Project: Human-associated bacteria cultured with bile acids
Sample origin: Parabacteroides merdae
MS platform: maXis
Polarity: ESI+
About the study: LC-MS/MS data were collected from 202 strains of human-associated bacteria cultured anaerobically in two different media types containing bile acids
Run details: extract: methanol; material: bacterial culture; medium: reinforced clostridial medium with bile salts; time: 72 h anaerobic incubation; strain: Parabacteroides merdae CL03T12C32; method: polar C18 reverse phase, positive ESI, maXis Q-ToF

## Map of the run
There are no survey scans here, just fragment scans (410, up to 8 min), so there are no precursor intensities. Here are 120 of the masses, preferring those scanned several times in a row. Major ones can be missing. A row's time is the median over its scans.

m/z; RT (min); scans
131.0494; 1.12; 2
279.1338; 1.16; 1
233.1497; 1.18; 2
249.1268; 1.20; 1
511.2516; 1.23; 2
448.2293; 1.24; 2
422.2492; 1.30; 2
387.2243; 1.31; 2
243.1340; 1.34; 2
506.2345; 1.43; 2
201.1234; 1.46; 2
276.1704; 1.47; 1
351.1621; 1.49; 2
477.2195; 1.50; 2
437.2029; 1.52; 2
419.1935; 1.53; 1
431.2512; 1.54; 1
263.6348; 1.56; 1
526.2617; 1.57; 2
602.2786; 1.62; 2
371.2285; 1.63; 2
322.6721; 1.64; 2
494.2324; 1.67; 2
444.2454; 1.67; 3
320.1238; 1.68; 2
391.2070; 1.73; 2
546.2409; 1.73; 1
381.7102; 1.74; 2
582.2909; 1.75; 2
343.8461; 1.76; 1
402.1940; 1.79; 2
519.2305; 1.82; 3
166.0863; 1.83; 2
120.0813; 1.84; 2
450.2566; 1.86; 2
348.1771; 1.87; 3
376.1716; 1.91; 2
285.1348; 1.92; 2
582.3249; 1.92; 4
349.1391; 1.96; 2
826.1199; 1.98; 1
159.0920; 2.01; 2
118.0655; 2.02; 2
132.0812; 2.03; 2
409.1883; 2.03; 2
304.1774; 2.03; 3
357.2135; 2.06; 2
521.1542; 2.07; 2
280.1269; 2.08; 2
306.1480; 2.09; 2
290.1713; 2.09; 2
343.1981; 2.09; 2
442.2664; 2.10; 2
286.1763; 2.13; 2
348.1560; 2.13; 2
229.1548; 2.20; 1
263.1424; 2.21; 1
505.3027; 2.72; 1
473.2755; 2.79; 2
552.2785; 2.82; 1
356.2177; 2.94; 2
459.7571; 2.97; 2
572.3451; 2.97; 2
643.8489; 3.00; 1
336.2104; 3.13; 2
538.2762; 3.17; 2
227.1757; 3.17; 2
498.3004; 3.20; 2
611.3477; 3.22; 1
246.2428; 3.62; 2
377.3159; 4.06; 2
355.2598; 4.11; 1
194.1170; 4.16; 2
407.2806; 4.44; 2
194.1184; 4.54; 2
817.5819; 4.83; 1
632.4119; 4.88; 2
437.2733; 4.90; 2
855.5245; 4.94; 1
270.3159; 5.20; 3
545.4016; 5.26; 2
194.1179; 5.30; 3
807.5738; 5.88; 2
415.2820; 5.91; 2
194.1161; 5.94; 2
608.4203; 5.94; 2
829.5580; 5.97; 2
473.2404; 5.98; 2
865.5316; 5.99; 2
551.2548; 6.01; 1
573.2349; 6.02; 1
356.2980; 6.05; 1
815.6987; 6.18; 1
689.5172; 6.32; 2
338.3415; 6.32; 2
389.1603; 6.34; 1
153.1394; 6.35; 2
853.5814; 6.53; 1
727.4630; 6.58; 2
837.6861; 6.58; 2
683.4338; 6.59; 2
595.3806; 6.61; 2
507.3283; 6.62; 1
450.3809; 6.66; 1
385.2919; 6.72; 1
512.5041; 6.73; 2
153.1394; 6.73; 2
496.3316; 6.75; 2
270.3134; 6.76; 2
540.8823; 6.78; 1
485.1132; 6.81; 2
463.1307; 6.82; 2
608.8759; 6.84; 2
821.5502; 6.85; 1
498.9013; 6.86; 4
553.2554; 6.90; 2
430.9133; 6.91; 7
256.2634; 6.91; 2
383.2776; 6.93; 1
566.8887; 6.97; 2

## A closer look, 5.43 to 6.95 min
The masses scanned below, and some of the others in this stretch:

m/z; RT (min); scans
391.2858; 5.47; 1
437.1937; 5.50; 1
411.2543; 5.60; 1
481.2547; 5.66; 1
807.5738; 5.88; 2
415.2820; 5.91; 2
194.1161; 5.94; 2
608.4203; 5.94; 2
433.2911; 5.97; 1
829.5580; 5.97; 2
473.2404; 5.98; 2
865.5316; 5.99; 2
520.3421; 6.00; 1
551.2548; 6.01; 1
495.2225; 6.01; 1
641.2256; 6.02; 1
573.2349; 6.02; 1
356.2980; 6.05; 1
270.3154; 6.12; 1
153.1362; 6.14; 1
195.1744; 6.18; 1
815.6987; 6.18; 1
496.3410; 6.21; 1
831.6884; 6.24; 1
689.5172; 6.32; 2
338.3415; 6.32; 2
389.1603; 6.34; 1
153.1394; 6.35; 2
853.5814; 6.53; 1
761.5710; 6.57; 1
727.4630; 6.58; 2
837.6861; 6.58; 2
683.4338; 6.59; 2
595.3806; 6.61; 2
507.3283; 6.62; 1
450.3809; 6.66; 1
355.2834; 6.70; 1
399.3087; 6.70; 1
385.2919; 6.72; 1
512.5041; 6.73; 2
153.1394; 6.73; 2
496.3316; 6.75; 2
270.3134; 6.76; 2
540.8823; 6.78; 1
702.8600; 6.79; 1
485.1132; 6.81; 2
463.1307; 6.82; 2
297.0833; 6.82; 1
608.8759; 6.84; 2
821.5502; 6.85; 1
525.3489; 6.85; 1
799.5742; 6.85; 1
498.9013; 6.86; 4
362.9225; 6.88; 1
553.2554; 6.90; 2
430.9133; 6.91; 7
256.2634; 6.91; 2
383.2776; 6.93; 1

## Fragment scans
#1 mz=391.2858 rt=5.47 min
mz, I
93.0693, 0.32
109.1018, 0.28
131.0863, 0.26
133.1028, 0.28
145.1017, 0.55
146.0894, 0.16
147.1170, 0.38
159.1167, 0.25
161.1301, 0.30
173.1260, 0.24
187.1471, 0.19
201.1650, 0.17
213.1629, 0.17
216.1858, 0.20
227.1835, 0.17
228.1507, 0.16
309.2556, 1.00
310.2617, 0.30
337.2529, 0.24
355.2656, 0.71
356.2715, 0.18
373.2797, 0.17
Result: The ion is C24H39O4+.

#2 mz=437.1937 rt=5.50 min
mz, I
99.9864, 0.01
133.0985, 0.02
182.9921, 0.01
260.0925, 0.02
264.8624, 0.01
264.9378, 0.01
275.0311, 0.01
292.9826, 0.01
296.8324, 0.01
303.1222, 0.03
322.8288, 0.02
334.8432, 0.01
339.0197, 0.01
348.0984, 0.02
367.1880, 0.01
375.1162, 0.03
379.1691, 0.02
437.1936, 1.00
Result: Best ion formula, uncertain: C24H30NaO6+. This scan alone may not settle the call.

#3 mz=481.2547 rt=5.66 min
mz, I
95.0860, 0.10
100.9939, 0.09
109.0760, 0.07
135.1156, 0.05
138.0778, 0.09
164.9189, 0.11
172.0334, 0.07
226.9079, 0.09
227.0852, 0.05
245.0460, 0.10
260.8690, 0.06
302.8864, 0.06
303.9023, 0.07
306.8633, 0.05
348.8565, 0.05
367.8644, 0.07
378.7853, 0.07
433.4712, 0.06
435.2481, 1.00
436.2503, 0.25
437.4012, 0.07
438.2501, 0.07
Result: Precursor loses CH2O2 to 435.2481. Low-mass fragments fit 109.0760 C6H9N2+, 95.0860 C7H11+.

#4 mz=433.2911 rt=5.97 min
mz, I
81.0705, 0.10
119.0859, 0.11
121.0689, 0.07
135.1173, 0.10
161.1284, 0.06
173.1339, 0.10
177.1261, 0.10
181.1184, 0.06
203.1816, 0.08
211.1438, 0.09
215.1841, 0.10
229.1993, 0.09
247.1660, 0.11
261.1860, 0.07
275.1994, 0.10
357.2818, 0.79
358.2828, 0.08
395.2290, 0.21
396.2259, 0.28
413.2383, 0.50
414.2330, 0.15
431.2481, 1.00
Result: Best ion formula, uncertain: C24H42NaO5+. This ion alone may not settle the call. Some main peaks are unassigned, so the spectrum may be mixed.

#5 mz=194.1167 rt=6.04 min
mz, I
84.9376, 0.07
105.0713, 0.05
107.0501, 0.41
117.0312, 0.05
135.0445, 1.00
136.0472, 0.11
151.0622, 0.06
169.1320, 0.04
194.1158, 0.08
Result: The ion is C11H16NO2+. This scan alone may not settle the call. (p = 0.97).
Fragment ions: 135.0445 C8H7O2+ (loss of C3H9N) | 194.1158 C11H16NO2+ (precursor)
Possible structures for C11H16NO2 [M]+ (probability): (4-carboxyphenyl)methyl-trimethylazanium, C[N+](C)(C)Cc1ccc(C(=O)O)cc1: 24% | other: 76%

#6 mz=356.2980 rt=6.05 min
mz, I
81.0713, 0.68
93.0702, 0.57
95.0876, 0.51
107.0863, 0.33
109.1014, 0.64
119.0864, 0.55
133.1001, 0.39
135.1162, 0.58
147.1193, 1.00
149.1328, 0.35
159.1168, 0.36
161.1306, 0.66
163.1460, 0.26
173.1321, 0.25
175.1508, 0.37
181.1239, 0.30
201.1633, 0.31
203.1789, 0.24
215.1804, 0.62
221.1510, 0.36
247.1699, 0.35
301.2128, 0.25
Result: Low-mass fragments fit 149.1328 C11H17+, 135.1162 C10H15+, 119.0864 C9H11+, 109.1014 C8H13+, 107.0863 C8H11+, 93.0702 C7H9+.

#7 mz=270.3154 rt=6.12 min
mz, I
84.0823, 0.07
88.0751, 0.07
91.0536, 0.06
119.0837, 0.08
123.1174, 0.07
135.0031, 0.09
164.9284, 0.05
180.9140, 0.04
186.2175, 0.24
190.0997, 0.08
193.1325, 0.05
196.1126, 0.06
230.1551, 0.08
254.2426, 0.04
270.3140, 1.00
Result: Best ion formula, uncertain: C18H40N+.

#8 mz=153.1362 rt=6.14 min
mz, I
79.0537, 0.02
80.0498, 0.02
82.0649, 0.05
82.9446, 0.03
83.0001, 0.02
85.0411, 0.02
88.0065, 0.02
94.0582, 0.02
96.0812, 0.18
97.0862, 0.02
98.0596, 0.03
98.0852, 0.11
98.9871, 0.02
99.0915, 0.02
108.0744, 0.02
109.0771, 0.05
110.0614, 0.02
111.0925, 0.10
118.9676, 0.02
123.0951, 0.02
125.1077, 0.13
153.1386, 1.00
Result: Low-mass fragments fit 79.0537 C6H7+.

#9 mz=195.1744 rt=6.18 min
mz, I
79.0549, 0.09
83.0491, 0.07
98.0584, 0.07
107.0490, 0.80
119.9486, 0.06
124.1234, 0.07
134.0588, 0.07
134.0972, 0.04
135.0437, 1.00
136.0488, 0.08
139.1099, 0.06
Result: C13H23O+; most likely C13H22O as [M+H]+. No structure assigned. Some main peaks are unassigned, so the spectrum may be mixed.

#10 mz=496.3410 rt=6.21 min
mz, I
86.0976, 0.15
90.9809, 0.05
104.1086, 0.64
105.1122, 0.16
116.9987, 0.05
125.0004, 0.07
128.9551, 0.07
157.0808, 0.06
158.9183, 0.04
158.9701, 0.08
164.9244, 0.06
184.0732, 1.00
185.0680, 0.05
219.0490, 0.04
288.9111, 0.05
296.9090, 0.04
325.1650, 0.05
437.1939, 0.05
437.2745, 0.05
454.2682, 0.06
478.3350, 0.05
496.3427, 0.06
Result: The ion is C24H51NO7P+. This scan alone may not settle the call. (p = 0.97).
Fragment ions: 125.0004 C2H6O4P+ | 184.0732 C5H15NO4P+ | 496.3427 C24H51NO7P+ (precursor)

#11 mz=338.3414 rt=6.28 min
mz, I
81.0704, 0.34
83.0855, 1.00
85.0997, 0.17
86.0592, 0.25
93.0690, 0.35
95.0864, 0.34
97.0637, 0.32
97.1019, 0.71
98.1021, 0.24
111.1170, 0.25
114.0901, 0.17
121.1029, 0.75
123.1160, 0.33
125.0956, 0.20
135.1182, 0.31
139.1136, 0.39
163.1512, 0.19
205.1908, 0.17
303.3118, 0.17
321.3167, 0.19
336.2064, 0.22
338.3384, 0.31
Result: C22H44NO+; most likely C22H43NO as [M+H]+. No structure assigned.

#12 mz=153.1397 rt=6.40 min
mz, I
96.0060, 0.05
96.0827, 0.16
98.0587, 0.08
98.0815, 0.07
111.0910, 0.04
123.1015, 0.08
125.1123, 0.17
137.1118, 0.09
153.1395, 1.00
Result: Best ion formula, uncertain: C9H17N2+. This scan alone may not settle the call.

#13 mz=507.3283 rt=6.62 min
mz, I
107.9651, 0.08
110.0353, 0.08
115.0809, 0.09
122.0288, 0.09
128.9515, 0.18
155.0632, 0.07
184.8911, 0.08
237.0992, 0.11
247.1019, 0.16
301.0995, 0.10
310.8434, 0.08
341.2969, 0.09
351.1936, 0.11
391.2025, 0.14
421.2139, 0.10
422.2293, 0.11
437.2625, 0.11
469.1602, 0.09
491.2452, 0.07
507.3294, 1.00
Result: Best ion formula, uncertain: C29H47O7+. This scan alone may not settle the call.

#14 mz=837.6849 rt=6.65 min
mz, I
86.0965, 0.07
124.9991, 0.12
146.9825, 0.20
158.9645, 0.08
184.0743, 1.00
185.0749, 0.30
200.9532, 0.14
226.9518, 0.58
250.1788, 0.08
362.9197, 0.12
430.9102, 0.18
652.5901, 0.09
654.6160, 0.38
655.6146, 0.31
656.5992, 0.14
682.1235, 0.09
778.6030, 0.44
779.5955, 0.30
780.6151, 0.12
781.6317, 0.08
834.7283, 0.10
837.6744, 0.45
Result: Best ion formula, uncertain: C49H94N2O6P+.

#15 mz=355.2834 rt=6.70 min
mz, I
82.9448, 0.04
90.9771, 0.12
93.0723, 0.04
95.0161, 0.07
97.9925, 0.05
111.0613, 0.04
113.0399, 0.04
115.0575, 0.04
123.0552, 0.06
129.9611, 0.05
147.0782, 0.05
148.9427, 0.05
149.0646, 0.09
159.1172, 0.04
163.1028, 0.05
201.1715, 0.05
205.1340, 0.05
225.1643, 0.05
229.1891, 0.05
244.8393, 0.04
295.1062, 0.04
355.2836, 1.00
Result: Unknown.

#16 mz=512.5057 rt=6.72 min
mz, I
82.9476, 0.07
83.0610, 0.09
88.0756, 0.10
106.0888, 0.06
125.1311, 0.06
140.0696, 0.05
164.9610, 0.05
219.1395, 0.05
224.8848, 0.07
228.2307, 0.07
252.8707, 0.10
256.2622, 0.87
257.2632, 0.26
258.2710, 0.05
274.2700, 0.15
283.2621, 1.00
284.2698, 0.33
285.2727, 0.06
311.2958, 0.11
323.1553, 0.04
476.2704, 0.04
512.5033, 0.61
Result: The ion is C32H66NO3+. This scan alone may not settle the call. (p = 0.94).
Fragment ions: 88.0756 C4H10NO+ | 256.2622 C16H34NO+ | 283.2621 C18H35O2+ | 311.2958 C20H39O2+ | 512.5033 C32H66NO3+ (precursor)

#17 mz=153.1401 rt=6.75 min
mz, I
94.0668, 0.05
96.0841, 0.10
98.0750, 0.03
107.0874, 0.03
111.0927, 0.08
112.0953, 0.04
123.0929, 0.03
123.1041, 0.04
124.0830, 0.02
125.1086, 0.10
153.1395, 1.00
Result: Precursor loses C2H4 to 125.1086, C3H6 to 111.0927, C3H9N to 94.0668.

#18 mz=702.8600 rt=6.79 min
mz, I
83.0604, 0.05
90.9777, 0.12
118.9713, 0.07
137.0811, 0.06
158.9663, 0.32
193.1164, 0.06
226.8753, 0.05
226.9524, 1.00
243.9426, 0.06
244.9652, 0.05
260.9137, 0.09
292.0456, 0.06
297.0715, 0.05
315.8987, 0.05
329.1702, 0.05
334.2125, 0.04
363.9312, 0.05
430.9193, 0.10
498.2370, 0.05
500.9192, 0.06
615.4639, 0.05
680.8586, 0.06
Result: Likely salt cluster ion. This scan alone may not settle the call. (p = 0.80)

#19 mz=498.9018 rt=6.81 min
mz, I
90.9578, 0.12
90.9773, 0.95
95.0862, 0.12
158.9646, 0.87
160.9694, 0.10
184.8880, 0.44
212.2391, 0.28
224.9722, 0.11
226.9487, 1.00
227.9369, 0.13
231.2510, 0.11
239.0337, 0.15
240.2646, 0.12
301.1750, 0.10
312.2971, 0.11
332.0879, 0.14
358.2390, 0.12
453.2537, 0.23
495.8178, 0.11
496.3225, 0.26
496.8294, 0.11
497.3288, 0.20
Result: Likely salt cluster ion. This scan alone may not settle the call. (p = 0.69)

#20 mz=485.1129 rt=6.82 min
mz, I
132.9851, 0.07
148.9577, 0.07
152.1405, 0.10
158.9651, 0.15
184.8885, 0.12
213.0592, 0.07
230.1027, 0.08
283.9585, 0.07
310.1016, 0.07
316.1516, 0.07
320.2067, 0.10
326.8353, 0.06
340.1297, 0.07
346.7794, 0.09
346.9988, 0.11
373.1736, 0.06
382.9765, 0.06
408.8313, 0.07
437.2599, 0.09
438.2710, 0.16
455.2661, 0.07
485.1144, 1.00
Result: Best ion formula, uncertain: C23H21F3N2NaO3S+. This ion alone may not settle the call.

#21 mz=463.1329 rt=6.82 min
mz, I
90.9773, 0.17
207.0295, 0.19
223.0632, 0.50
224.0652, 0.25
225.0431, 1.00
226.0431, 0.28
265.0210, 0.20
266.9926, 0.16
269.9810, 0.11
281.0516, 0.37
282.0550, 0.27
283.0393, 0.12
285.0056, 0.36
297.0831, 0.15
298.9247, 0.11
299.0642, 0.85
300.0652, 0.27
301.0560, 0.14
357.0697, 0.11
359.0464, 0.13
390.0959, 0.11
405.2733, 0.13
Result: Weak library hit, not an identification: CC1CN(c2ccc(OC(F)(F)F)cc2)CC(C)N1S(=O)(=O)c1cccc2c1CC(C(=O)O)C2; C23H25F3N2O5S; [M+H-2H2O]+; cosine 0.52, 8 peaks.

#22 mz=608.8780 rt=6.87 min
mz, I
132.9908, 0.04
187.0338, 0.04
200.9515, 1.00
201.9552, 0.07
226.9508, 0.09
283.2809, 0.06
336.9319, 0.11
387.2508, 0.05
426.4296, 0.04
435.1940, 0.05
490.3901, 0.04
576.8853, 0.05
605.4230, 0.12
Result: Likely inorganic or metal-containing ion. This scan alone may not settle the call. (p = 0.78)

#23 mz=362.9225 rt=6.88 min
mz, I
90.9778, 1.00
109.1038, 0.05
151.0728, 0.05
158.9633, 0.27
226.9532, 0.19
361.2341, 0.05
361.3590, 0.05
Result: Likely salt cluster ion. (p = 0.80)

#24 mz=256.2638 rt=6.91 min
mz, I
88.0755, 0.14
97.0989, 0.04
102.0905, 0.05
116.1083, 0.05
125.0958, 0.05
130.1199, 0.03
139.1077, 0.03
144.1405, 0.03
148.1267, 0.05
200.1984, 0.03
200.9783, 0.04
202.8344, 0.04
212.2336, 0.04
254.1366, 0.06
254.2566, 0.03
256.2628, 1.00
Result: Best ion formula, uncertain: C16H34NO+.

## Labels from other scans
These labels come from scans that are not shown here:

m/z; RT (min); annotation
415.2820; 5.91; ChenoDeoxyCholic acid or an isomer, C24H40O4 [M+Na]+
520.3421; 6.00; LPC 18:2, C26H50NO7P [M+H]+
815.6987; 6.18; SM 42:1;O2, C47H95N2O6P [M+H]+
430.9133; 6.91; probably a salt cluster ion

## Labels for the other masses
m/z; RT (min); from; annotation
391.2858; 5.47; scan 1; probably C24H39O4+
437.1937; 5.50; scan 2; tentatively C24H30NaO6+
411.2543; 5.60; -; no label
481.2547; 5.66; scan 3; no label
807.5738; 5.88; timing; probably [2M+Na]+ of the molecule that gives 415.2820 (ChenoDeoxyCholic acid or an isomer)
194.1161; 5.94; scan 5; probably C11H16NO2+
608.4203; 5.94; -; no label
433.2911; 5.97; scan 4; tentatively C24H42NaO5+ (the spectrum may be mixed)
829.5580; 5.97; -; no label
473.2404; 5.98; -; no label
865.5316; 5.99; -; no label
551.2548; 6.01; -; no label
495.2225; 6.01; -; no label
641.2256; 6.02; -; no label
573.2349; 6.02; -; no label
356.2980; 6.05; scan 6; no label
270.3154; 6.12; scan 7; tentatively C18H40N+
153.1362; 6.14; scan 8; no label
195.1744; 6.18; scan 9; probably C13H22O [M+H]+ (the spectrum may be mixed)
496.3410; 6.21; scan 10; probably C24H51NO7P+
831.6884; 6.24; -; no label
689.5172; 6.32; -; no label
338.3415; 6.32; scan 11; probably C22H43NO [M+H]+
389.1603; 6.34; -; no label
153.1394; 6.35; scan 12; tentatively C9H17N2+
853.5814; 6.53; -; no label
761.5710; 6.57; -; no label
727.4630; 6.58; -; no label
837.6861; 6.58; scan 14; tentatively C49H94N2O6P+
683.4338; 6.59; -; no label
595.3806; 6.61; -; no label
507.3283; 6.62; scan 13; tentatively C29H47O7+
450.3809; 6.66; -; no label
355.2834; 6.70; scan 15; no label
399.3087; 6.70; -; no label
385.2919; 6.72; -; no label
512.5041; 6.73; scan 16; probably C32H66NO3+
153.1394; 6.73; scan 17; no label
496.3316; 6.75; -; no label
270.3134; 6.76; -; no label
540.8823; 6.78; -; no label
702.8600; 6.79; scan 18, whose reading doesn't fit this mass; no label
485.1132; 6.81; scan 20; tentatively C23H21F3N2NaO3S+
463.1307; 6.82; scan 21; no label
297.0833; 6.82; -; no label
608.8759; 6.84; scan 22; probably an inorganic or metal-containing ion
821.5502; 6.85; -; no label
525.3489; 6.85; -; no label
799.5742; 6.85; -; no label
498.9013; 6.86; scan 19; probably a salt cluster ion
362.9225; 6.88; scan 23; probably a salt cluster ion
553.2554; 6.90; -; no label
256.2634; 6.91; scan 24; tentatively C16H34NO+
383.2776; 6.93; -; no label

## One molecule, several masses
- At 5.91 min, 2 masses probably come from one molecule, ChenoDeoxyCholic acid or an isomer (C24H40O4): 415.2820 [M+Na]+ and 807.5738 [2M+Na]+.